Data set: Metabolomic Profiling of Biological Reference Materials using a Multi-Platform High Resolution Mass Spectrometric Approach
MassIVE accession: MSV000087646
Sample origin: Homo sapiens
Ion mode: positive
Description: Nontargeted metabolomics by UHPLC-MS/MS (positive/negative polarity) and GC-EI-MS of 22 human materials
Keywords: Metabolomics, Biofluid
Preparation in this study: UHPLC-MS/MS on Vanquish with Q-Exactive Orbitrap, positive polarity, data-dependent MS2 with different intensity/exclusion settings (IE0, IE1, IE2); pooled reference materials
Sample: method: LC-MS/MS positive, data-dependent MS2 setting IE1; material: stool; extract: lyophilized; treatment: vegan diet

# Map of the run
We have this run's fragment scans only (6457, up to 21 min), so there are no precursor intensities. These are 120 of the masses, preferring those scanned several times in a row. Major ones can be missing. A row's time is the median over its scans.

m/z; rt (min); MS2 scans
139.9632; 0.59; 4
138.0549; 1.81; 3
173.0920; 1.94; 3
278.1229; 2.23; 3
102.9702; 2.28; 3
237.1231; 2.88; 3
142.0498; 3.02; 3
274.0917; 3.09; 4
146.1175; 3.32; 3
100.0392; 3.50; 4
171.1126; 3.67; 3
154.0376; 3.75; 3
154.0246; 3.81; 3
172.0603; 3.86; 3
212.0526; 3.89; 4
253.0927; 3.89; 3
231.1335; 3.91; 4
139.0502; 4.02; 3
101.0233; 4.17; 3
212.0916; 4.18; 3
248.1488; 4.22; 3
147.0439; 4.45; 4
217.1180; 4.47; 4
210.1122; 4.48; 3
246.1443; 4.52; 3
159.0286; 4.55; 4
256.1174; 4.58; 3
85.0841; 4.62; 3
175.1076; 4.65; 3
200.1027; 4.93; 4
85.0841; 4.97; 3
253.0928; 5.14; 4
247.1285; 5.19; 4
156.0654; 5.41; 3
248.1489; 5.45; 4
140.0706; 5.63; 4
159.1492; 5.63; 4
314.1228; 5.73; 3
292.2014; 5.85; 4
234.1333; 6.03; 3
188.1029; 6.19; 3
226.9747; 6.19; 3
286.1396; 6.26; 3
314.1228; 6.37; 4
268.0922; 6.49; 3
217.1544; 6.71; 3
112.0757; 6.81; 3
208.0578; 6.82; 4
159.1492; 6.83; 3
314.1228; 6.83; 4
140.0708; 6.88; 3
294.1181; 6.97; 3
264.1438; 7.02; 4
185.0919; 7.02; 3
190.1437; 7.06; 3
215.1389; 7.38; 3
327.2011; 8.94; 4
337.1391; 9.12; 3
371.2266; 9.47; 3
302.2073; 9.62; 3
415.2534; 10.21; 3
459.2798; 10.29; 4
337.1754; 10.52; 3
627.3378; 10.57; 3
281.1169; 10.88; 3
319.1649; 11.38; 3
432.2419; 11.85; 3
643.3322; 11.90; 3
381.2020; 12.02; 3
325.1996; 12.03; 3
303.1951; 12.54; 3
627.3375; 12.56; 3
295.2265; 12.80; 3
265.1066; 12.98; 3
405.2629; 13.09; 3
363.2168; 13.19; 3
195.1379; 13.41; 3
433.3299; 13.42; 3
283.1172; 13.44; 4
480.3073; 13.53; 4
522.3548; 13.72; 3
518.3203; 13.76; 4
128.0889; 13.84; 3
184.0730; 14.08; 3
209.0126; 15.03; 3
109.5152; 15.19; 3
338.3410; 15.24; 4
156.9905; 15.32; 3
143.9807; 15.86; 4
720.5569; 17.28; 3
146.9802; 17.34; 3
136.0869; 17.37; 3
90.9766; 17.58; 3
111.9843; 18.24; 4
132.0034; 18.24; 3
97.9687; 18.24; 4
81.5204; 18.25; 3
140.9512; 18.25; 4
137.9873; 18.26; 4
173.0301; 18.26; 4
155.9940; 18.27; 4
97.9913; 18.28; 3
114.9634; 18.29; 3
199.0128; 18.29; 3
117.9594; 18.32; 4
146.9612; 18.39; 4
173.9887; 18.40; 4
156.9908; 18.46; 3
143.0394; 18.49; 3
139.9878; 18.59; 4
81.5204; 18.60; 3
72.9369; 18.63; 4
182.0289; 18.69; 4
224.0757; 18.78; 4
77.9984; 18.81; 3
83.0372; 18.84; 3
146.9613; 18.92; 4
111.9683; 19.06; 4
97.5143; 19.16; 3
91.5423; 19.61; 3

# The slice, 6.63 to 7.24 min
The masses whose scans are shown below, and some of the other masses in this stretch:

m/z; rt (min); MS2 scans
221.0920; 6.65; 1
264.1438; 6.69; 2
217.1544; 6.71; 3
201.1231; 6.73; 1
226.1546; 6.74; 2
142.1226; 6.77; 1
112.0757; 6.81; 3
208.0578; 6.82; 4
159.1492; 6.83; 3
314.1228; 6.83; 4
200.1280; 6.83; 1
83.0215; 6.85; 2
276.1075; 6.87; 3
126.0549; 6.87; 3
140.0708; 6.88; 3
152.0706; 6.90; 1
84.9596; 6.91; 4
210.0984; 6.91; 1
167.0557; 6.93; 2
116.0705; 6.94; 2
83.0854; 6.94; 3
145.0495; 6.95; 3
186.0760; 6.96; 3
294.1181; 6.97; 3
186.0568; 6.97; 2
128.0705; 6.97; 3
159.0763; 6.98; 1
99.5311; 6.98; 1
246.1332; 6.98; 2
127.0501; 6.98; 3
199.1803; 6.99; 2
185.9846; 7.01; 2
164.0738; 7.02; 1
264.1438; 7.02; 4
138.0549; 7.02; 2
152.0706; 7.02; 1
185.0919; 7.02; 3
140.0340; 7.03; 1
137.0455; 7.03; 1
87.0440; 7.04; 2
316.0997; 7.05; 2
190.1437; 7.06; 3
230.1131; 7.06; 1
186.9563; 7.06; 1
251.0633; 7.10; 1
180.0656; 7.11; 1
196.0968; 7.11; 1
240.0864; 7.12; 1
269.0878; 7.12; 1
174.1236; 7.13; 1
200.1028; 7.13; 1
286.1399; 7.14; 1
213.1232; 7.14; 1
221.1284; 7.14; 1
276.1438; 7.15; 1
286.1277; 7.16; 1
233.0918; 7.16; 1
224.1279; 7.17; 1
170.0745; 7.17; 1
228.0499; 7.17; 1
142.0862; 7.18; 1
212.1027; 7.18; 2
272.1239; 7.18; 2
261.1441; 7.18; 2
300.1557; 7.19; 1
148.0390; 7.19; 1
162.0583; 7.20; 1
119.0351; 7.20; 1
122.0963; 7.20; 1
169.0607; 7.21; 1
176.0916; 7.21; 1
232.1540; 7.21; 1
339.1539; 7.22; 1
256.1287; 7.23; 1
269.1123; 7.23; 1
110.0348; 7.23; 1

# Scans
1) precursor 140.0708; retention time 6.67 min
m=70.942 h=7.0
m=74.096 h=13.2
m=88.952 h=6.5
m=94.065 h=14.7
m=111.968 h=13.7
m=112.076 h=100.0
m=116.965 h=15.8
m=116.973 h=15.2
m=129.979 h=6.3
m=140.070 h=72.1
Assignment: The ion is C7H10NO2+.
Annotated peaks:
- 94.065 = C6H8N+ (loss of CH2O2)
- 112.076 = C6H10NO+ (loss of CO)
- 140.070 = precursor

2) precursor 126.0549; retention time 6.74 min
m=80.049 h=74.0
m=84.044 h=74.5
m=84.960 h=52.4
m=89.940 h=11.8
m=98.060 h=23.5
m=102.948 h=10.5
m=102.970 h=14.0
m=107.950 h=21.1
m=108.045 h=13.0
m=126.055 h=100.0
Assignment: The ion is C6H8NO2+. May be an in-source fragment.
Annotated peaks:
- 80.049 = C5H6N+ (loss of CH2O2)
- 84.044 = C4H6NO+ (loss of C2H2O)
- 98.060 = C5H8NO+ (loss of CO)
- 108.045 = C6H6NO+ (loss of H2O)
- 126.055 = precursor

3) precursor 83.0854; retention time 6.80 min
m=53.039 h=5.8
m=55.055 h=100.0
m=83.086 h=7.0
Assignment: The ion is C6H11+.
Annotated peaks:
- 53.039 = C4H5+ (loss of C2H6)
- 55.055 = C4H7+ (loss of C2H4)
- 83.086 = precursor

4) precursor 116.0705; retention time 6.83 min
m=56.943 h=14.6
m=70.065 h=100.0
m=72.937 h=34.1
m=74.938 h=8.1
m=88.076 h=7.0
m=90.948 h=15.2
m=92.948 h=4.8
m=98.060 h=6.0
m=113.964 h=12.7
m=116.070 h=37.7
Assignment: The ion is C5H10NO2+. May be an in-source fragment.
Annotated peaks:
- 70.065 = C4H8N+ (loss of CH2O2)
- 88.076 = C4H10NO+ (loss of CO)
- 98.060 = C5H8NO+ (loss of H2O)
- 116.070 = precursor

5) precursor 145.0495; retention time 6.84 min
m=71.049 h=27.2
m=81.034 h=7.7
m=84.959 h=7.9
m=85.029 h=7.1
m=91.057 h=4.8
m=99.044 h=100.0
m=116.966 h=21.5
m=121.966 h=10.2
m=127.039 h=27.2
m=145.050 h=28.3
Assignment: The ion is C6H9O4+.
Annotated peaks:
- 71.049 = C4H7O+ (loss of C2H2O3)
- 81.034 = C5H5O+ (loss of CH2O2 + H2O)
- 85.029 = C4H5O2+ (loss of C2H4O2)
- 99.044 = C5H7O2+ (loss of CH2O2)
- 127.039 = C6H7O3+ (loss of H2O)
- 145.050 = precursor

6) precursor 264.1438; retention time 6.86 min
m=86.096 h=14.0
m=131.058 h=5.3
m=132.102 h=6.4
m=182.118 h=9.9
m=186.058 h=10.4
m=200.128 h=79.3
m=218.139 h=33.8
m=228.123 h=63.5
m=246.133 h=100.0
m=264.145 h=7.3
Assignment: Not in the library, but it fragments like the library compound (CC(C)CC(NC(C=O)C(O)C(O)C(O)CO)C(=O)O) offset by -30.0106 = -CH2O. 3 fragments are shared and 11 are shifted. Likely C11H21NO6, observed as [M+H]+. Treat the relationship as a lead only.
Annotated peaks:
- 86.096 = C5H12N+ (loss of C6H10O6)
- 132.102 = C6H14NO2+ (loss of C5H8O4)
- 182.118 = C10H16NO2+
- 200.128 = C10H18NO3+ (loss of CH2O2 + H2O)
- 218.139 = C10H20NO4+ (loss of CH2O2)
- 228.123 = C11H18NO4+ (loss of 2 H2O)
- 246.133 = C11H20NO5+ (loss of H2O)
- 264.145 = precursor

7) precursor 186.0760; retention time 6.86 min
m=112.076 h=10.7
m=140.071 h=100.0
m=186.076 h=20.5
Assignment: The ion is C8H12NO4+.
Annotated peaks:
- 112.076 = C6H10NO+ (loss of C2H2O3)
- 140.071 = C7H10NO2+ (loss of CH2O2)
- 186.076 = precursor

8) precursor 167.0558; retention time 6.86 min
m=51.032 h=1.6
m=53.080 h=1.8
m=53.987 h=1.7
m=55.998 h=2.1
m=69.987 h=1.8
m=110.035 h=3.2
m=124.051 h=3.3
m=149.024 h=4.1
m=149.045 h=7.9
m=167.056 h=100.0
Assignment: C6H7N4O2+; most likely C6H6N4O2 as [M+H]+. No structure assigned.
Annotated peaks:
- 110.035 = C4H4N3O+ (loss of C2H3NO)
- 124.051 = C5H6N3O+ (loss of HNCO)
- 149.045 = C6H5N4O+ (loss of H2O)
- 167.056 = precursor

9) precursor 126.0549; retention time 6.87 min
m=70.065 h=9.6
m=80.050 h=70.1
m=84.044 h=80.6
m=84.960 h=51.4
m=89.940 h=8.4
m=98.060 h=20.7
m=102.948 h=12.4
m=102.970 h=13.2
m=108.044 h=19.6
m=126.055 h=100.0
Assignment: The ion is C6H8NO2+.
Annotated peaks:
- 70.065 = C4H8N+ (loss of C2O2)
- 80.050 = C5H6N+ (loss of CH2O2)
- 84.044 = C4H6NO+ (loss of C2H2O)
- 98.060 = C5H8NO+ (loss of CO)
- 108.044 = C6H6NO+ (loss of H2O)
- 126.055 = precursor

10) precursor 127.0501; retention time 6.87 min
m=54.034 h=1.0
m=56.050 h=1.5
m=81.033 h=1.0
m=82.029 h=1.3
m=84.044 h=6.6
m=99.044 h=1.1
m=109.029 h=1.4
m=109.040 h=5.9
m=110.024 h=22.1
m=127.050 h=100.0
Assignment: [M+H]+, C5H6N2O2, Cc1cnc(O)nc1O, Thymine [level 2].
Annotated peaks:
- 54.034 = C3H4N+ (loss of C2H3NO2)
- 56.050 = C3H6N+ (loss of C2HNO2)
- 82.029 = C4H4NO+ (loss of CH3NO)
- 84.044 = C4H6NO+ (loss of HNCO)
- 109.040 = C5H5N2O+ (loss of H2O)
- 110.024 = C5H4NO2+ (loss of NH3)
- 127.050 = precursor

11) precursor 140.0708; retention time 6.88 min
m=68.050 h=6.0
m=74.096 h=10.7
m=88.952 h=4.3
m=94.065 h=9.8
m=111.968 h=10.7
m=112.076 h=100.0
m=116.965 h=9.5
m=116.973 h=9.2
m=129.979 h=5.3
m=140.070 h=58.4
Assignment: The ion is C7H10NO2+.
Annotated peaks:
- 68.050 = C4H6N+ (loss of C3H4O2)
- 94.065 = C6H8N+ (loss of CH2O2)
- 112.076 = C6H10NO+ (loss of CO)
- 140.070 = precursor

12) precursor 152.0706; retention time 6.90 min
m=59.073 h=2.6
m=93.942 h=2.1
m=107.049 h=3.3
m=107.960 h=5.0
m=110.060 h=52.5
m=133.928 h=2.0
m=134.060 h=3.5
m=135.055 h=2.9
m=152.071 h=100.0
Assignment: The ion is C8H10NO2+.
Annotated peaks:
- 107.049 = C7H7O+ (loss of CH3NO)
- 110.060 = C6H8NO+ (loss of C2H2O)
- 134.060 = C8H8NO+ (loss of H2O)
- 152.071 = precursor

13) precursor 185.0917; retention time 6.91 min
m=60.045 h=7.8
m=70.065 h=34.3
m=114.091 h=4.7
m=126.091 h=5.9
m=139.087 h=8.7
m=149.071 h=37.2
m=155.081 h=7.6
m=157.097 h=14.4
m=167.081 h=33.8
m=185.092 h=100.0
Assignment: C8H13N2O3+; most likely C8H12N2O3 as [M+H]+. No structure assigned.
Possible structures for C8H12N2O3 [M+H]+ (probability):
- O=C1NC(CO)C(=O)N2CCCC12: 0.32
- 3-[3-(hydroxymethyl)pyrazin-2-yl]propane-1,2-diol, OCc1nccnc1CC(O)CO: 0.03
- other: 0.65
Annotated peaks:
- 60.045 = C2H6NO+ (loss of C6H7NO2)
- 70.065 = C4H8N+ (loss of C4H5NO3)
- 114.091 = C6H12NO+ (loss of C2HNO2)
- 126.091 = C7H12NO+ (loss of CHNO2)
- 139.087 = C7H11N2O+ (loss of CH2O2)
- 149.071 = C8H9N2O+ (loss of 2 H2O)
- 155.081 = C7H11N2O2+ (loss of CH2O)
- 157.097 = C7H13N2O2+ (loss of CO)
- 167.081 = C8H11N2O2+ (loss of H2O)
- 185.092 = precursor

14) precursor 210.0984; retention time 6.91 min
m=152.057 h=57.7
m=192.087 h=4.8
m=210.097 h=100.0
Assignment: C8H12N5O2+; most likely C8H11N5O2 as [M+H]+. No structure assigned. Class: Imidazopyrimidines. A better scan would help confirm this.
Annotated peaks:
- 152.057 = C5H6N5O+ (loss of C3H6O)
- 210.097 = precursor

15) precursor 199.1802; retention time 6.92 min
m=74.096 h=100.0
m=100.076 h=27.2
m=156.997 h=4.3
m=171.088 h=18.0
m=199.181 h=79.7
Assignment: C11H23N2O+; most likely C11H22N2O as [M+H]+. No structure assigned.
Possible structures for C11H22N2O [M+H]+ (probability):
- 3-cyclohexyl-1,1-diethylurea, CCN(CC)C(=O)NC1CCCCC1: 0.20
- 3-(cyclopentylmethyl)-1,1-diethylurea, CCN(CC)C(=O)NCC1CCCC1: 0.04
- other: 0.76
Annotated peaks:
- 74.096 = C4H12N+ (loss of C7H11NO)
- 100.076 = C5H10NO+ (loss of C6H13N)
- 199.181 = precursor

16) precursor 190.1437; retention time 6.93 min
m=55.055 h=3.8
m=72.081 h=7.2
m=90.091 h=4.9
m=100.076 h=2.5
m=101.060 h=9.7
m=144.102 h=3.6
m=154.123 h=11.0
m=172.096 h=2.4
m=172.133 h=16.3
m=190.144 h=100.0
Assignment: C9H20NO3+; most likely C9H19NO3 as [M+H]+. No structure assigned.
Possible structures for C9H19NO3 [M+H]+ (probability):
- CC(O)C(C)NCCCCC(=O)O (in silico): 0.08
- 5-(4-hydroxybutylamino)pentanoic acid, O=C(O)CCCCNCCCCO: 0.07
- other: 0.85
Annotated peaks:
- 55.055 = C4H7+ (loss of C5H13NO3)
- 72.081 = C4H10N+ (loss of C5H10O3)
- 90.091 = C4H12NO+ (loss of C5H8O2)
- 100.076 = C5H10NO+ (loss of C4H10O2)
- 101.060 = C5H9O2+ (loss of C4H11NO)
- 144.102 = C7H14NO2+ (loss of C2H6O)
- 154.123 = C9H16NO+ (loss of 2 H2O)
- 172.133 = C9H18NO2+ (loss of H2O)
- 190.144 = precursor

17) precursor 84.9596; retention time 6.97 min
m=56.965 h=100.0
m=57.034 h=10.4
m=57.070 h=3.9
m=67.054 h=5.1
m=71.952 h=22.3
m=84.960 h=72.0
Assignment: Precursor loses CO to 56.965.

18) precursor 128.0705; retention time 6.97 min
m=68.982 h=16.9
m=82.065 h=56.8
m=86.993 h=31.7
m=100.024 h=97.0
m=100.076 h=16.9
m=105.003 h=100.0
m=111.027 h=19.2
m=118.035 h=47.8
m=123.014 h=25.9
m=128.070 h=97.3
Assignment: Tentative composition C6H10NO2+.

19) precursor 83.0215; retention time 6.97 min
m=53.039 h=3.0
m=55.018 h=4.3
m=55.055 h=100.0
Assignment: Tentative composition CH4N2NaO+.

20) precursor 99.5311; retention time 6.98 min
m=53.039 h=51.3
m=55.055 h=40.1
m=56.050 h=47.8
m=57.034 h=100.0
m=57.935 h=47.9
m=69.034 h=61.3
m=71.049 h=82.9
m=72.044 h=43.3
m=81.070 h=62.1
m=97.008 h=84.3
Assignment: Not annotated.

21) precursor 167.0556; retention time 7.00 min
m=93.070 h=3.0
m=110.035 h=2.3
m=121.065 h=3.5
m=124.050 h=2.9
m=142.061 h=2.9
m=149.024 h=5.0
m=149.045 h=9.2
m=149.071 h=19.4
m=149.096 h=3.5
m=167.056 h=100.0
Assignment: Tentative composition C6H7N4O2+. A better scan would help confirm this.

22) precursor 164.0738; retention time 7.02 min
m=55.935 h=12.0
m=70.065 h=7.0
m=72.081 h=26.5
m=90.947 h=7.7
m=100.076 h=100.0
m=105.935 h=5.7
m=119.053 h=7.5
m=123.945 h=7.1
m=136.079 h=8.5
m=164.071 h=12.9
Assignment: The ion is C6H14NO2S+.
Annotated peaks:
- 70.065 = C4H8N+ (loss of C2H6O2S)
- 72.081 = C4H10N+ (loss of C2H4O2S)
- 100.076 = C5H10NO+ (loss of CH4OS)
- 119.053 = C5H11OS+ (loss of CH3NO)
- 136.079 = C5H14NOS+ (loss of CO)

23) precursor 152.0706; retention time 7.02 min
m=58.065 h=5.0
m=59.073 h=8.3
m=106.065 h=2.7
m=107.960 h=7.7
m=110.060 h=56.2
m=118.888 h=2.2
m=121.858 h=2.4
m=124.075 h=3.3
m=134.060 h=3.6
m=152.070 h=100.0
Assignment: [M+H]+ of C8H9NO2, probably Acetaminophen, CC(=O)Nc1ccc(O)cc1.
Possible structures for C8H9NO2 [M+H]+ (probability):
- Acetaminophen, CC(=O)Nc1ccc(O)cc1: 0.71
- other: 0.29
Annotated peaks:
- 106.065 = C7H8N+ (loss of CH2O2)
- 110.060 = C6H8NO+ (loss of C2H2O)
- 134.060 = C8H8NO+ (loss of H2O)
- 152.070 = precursor

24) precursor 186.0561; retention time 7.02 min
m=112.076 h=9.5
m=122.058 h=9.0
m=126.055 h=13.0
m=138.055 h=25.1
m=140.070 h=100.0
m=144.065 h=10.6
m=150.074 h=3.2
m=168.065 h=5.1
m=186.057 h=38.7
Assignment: The ion is C6H13NNaO2S+. Another ion of the same compound would help confirm this. Some main peaks are unassigned, so the spectrum may be mixed.

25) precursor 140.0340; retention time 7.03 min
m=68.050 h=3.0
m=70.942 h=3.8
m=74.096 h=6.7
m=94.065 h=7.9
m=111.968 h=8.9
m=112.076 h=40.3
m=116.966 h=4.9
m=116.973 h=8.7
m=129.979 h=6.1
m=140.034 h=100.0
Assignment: The ion is C6H6NO3+. A better scan would help confirm this.

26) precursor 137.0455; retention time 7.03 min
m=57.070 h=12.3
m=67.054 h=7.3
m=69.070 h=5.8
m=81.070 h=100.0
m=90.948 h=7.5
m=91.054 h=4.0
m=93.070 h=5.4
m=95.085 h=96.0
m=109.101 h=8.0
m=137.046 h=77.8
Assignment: C5H5N4O+; most likely C5H4N4O as [M+H]+. No structure assigned. Some main peaks are unassigned, so the spectrum may be mixed.

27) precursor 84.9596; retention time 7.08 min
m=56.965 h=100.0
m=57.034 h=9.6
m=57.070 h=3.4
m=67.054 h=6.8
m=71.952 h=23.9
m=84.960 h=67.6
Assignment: Precursor loses CO to 56.965.

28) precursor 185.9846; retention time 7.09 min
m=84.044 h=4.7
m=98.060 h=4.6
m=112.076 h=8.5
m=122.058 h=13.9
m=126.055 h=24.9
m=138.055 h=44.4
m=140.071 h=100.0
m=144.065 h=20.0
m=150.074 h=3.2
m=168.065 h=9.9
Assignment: No confident match or formula.

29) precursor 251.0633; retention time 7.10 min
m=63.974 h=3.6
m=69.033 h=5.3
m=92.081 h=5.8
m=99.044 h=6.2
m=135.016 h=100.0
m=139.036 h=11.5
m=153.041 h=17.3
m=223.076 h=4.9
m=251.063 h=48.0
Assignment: [M+Na]+ of C9H12N2O5; a weak lead is deoxyuridine, O=c1ccn(C2CC(O)C(CO)O2)c(=O)[nH]1 or something close to it.
Possible structures for C9H12N2O5 [M+Na]+ (probability):
- deoxyuridine, O=c1ccn(C2CC(O)C(CO)O2)c(=O)[nH]1: 0.17
- other: 0.83
Annotated peaks:
- 69.033 = C4H5O+ (loss of C5H7N2NaO4)
- 99.044 = C5H7O2+ (loss of C4H5N2NaO3)
- 135.016 = C4H4N2NaO2+ (loss of C5H8O3)
- 139.036 = C5H8NaO3+ (loss of C4H4N2O2)
- 251.063 = precursor

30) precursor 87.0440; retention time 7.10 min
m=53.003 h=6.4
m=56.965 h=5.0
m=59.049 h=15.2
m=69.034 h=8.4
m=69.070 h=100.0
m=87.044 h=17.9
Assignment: The ion is C4H7O2+. A better scan would help confirm this. Some main peaks are unassigned, so the spectrum may be mixed.

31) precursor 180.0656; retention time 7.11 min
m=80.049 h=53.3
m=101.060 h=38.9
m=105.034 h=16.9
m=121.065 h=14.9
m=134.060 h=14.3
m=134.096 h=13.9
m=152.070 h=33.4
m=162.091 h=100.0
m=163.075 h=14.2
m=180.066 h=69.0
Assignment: C9H10NO3+; most likely C9H9NO3 as [M+H]+. No structure assigned.

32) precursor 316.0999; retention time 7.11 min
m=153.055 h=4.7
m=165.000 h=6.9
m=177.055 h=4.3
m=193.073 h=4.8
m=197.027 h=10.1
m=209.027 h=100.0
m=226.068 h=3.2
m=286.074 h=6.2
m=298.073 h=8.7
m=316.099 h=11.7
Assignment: Tentative composition C17H18NO3S+.
Annotated peaks:
- 153.055 = C8H9O3+ (loss of C9H9NS)
- 165.000 = C8H5O2S+ (loss of C9H13NO)
- 177.055 = C10H9O3+ (loss of C7H9NS)
- 197.027 = C9H9O3S+ (loss of C8H9N)
- 209.027 = C10H9O3S+ (loss of C7H9N)
- 316.099 = precursor

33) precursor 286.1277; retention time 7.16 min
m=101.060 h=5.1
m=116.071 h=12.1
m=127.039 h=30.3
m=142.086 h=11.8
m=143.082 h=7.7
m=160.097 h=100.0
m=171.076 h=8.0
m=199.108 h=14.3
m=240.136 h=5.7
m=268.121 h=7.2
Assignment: Candidate ion formulas, none certain: C13H20NO6+ 0.80. If right, neutral C13H19NO6, [M+H]+. If C13H20NO6+: fragments: 160.097 C7H14NO3+, 142.086 C7H12NO2+, 127.039 C6H7O3+, 116.071 C5H10NO2+, 101.060 C5H9O2+.

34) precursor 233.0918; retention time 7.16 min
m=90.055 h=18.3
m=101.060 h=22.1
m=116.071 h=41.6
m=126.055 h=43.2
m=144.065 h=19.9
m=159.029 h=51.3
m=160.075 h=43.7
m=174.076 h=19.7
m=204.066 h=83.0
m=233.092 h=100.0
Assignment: Tentative composition C12H13N2O3+.
Annotated peaks:
- 90.055 = C3H8NO2+ (loss of C9H5NO)
- 101.060 = C5H9O2+ (loss of C7H4N2O)
- 126.055 = C6H8NO2+ (loss of C6H5NO)
- 144.065 = C6H10NO3+ (loss of C6H3N)
- 160.075 = C10H10NO+ (loss of C2H3NO2)
- 204.066 = C11H10NO3+ (loss of CH3N)
- 233.092 = precursor

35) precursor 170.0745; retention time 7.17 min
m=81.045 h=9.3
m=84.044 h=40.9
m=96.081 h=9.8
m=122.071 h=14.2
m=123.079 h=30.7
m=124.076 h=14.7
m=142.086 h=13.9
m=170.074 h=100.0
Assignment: Tentative composition C7H12N3S+. The call may need more than this one scan.

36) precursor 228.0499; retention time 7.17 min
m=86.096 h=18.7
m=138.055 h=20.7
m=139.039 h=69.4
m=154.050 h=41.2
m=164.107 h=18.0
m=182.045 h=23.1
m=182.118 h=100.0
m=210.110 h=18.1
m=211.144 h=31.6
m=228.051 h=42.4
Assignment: Tentative composition C9H10NO6+.
Annotated peaks:
- 138.055 = C7H8NO2+ (loss of C2H2O4)
- 139.039 = C7H7O3+ (loss of C2H3NO3)
- 154.050 = C7H8NO3+ (loss of C2H2O3)
- 182.045 = C8H8NO4+ (loss of CH2O2)
- 228.051 = precursor

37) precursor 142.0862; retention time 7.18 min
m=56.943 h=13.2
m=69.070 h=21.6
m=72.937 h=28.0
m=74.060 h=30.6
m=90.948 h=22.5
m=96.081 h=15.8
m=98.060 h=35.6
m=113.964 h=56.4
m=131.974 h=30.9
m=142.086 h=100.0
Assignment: The ion is C7H12NO2+.

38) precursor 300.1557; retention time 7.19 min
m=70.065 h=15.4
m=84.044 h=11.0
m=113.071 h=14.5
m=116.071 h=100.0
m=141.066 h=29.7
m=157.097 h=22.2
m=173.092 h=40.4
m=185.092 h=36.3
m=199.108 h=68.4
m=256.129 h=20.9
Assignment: C13H22N3O5+; most likely C13H21N3O5 as [M+H]+. No structure assigned. Class: Carboxylic acids and derivatives.
Possible structures (probability):
- Thr-Thr-Pro, CC(O)C(N)C(=O)NC(C(=O)N1CCCC1C(=O)O)C(C)O as [M+H-H2O]+: 0.15
- CC=C(N)C(=O)NC(C(=O)N1CCCC1C(=O)O)C(C)O as [M+H]+ (in silico): 0.04
- other: 0.81
Annotated peaks:
- 70.065 = C4H8N+
- 84.044 = C4H6NO+
- 113.071 = C5H9N2O+ (loss of C8H13NO4)
- 116.071 = C5H10NO2+ (loss of C8H12N2O3)
- 141.066 = C6H9N2O2+ (loss of C7H13NO3)
- 157.097 = C7H13N2O2+ (loss of C6H9NO3)
- 173.092 = C7H13N2O3+ (loss of C6H9NO2)
- 185.092 = C8H13N2O3+ (loss of C5H9NO2)
- 199.108 = C9H15N2O3+ (loss of C4H7NO2)
- 256.129 = C11H18N3O4+ (loss of C2H4O)

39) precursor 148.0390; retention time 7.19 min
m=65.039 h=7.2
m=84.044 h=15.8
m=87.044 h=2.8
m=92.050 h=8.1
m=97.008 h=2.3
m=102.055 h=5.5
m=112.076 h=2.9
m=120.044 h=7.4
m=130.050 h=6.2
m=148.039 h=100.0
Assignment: The ion is C8H6NO2+.

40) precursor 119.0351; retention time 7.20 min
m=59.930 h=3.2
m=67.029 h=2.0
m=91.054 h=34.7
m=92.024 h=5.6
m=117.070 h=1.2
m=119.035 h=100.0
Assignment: The ion is C5H3N4+. Another ion of the same compound would help confirm this.

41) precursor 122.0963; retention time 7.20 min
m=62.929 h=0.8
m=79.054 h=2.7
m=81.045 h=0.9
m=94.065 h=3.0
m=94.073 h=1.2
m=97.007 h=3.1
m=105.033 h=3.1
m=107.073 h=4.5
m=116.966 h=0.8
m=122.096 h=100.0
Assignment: C8H12N+; most likely C8H11N as [M+H]+. No structure assigned.

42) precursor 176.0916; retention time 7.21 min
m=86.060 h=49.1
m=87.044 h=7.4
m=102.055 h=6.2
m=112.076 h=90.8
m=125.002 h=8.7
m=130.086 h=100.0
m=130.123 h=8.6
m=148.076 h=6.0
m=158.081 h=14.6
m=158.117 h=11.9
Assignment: [M+H]+ of C7H13NO4; best candidate, uncertain: 2-aminoheptanedioic acid, NC(CCCCC(=O)O)C(=O)O.
Possible structures for C7H13NO4 [M+H]+ (probability):
- 2-aminoheptanedioic acid, NC(CCCCC(=O)O)C(=O)O: 0.59
- other: 0.41
Annotated peaks:
- 86.060 = C4H8NO+ (loss of C3H6O3)
- 87.044 = C4H7O2+ (loss of C3H7NO2)
- 102.055 = C4H8NO2+ (loss of C3H6O2)
- 112.076 = C6H10NO+ (loss of CH2O2 + H2O)
- 130.086 = C6H12NO2+ (loss of CH2O2)
- 158.081 = C7H12NO3+ (loss of H2O)

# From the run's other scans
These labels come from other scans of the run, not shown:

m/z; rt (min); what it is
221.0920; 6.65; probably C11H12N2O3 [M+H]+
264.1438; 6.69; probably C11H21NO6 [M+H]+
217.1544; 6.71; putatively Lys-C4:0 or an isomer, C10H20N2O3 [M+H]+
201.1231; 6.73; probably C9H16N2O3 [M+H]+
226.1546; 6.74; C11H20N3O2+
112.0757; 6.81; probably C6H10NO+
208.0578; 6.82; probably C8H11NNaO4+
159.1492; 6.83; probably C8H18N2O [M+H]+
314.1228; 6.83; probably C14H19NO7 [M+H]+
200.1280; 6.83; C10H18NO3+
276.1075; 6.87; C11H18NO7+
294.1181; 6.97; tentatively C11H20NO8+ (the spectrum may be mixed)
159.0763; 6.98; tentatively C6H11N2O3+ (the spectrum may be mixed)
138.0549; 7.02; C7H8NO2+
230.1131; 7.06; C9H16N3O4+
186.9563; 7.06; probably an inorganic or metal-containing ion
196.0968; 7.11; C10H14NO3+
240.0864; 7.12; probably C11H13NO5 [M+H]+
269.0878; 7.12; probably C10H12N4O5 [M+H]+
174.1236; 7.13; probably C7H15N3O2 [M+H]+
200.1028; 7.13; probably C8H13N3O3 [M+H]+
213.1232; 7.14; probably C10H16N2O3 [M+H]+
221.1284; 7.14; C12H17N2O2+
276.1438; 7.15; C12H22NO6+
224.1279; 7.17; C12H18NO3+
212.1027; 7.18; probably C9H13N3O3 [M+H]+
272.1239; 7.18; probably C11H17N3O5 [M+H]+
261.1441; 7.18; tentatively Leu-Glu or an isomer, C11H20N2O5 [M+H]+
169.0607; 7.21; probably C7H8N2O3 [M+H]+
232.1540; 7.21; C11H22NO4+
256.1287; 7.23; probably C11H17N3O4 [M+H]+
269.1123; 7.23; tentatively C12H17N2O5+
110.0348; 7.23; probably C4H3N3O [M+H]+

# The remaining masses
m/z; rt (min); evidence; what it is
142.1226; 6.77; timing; probably [M+H-NH3]+ of the molecule that gives 159.1492 (C8H18N2O)
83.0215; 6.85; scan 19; tentatively CH4N2NaO+
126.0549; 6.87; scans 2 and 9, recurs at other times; C6H8NO2+ (perhaps background, or a peak's tail)
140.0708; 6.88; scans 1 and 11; C7H10NO2+
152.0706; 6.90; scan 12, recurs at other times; C8H10NO2+ (perhaps background, or a peak's tail)
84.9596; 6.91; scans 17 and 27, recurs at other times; no label (perhaps background, or a peak's tail)
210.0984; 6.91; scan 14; probably C8H11N5O2 [M+H]+
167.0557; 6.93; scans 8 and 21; probably C6H6N4O2 [M+H]+
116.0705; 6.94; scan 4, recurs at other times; C5H10NO2+ (perhaps background, or a peak's tail)
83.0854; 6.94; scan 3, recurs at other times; C6H11+ (perhaps background, or a peak's tail)
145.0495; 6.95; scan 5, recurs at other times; C6H9O4+ (perhaps background, or a peak's tail)
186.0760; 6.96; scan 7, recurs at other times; C8H12NO4+ (perhaps background, or a peak's tail)
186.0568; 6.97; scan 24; probably C6H13NNaO2S+ (the spectrum may be mixed)
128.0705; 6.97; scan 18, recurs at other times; tentatively C6H10NO2+ (perhaps background, or a peak's tail)
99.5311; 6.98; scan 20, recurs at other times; no label (perhaps background, or a peak's tail)
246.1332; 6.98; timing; probably [M+H-H2O]+ of the molecule that gives 264.1438 (C11H21NO6)
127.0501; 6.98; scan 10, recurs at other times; putatively Thymine, C5H6N2O2 [M+H]+ (perhaps background, or a peak's tail)
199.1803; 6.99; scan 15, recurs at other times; probably C11H22N2O [M+H]+ (perhaps background, or a peak's tail)
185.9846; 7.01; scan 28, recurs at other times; no label (perhaps background, or a peak's tail)
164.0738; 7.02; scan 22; C6H14NO2S+
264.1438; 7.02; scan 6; probably C11H21NO6 [M+H]+
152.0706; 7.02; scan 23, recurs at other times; likely Acetaminophen, C8H9NO2 [M+H]+ (perhaps background, or a peak's tail)
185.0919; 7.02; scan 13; probably C8H12N2O3 [M+H]+
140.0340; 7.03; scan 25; probably C6H6NO3+
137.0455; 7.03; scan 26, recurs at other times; probably C5H4N4O [M+H]+ (the spectrum may be mixed) (perhaps background, or a peak's tail)
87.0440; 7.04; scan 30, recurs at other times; probably C4H7O2+ (the spectrum may be mixed) (perhaps background, or a peak's tail)
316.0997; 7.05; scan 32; tentatively C17H18NO3S+
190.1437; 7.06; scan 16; probably C9H19NO3 [M+H]+
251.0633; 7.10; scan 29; tentatively deoxyuridine or an isomer, C9H12N2O5 [M+Na]+
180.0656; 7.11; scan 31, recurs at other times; probably C9H9NO3 [M+H]+ (perhaps background, or a peak's tail)
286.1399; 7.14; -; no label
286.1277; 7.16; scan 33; no label
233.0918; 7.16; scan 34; tentatively C12H13N2O3+
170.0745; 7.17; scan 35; tentatively C7H12N3S+
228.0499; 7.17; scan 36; tentatively C9H10NO6+
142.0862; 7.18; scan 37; probably C7H12NO2+
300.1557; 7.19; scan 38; probably C13H21N3O5 [M+H]+
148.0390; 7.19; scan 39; probably C8H6NO2+
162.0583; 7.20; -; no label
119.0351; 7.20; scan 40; probably C5H3N4+
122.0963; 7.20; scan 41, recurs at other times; probably C8H11N [M+H]+ (perhaps background, or a peak's tail)
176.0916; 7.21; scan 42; tentatively 2-aminoheptanedioic acid, C7H13NO4 [M+H]+
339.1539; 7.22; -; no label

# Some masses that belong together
- At 6.83 min, 2 masses probably come from one molecule, C8H18N2O: 159.1492 [M+H]+ and 142.1226 [M+H-NH3]+.
- At 7.02 min, 2 masses probably come from one molecule, C11H21NO6: 264.1438 [M+H]+ and 246.1332 [M+H-H2O]+.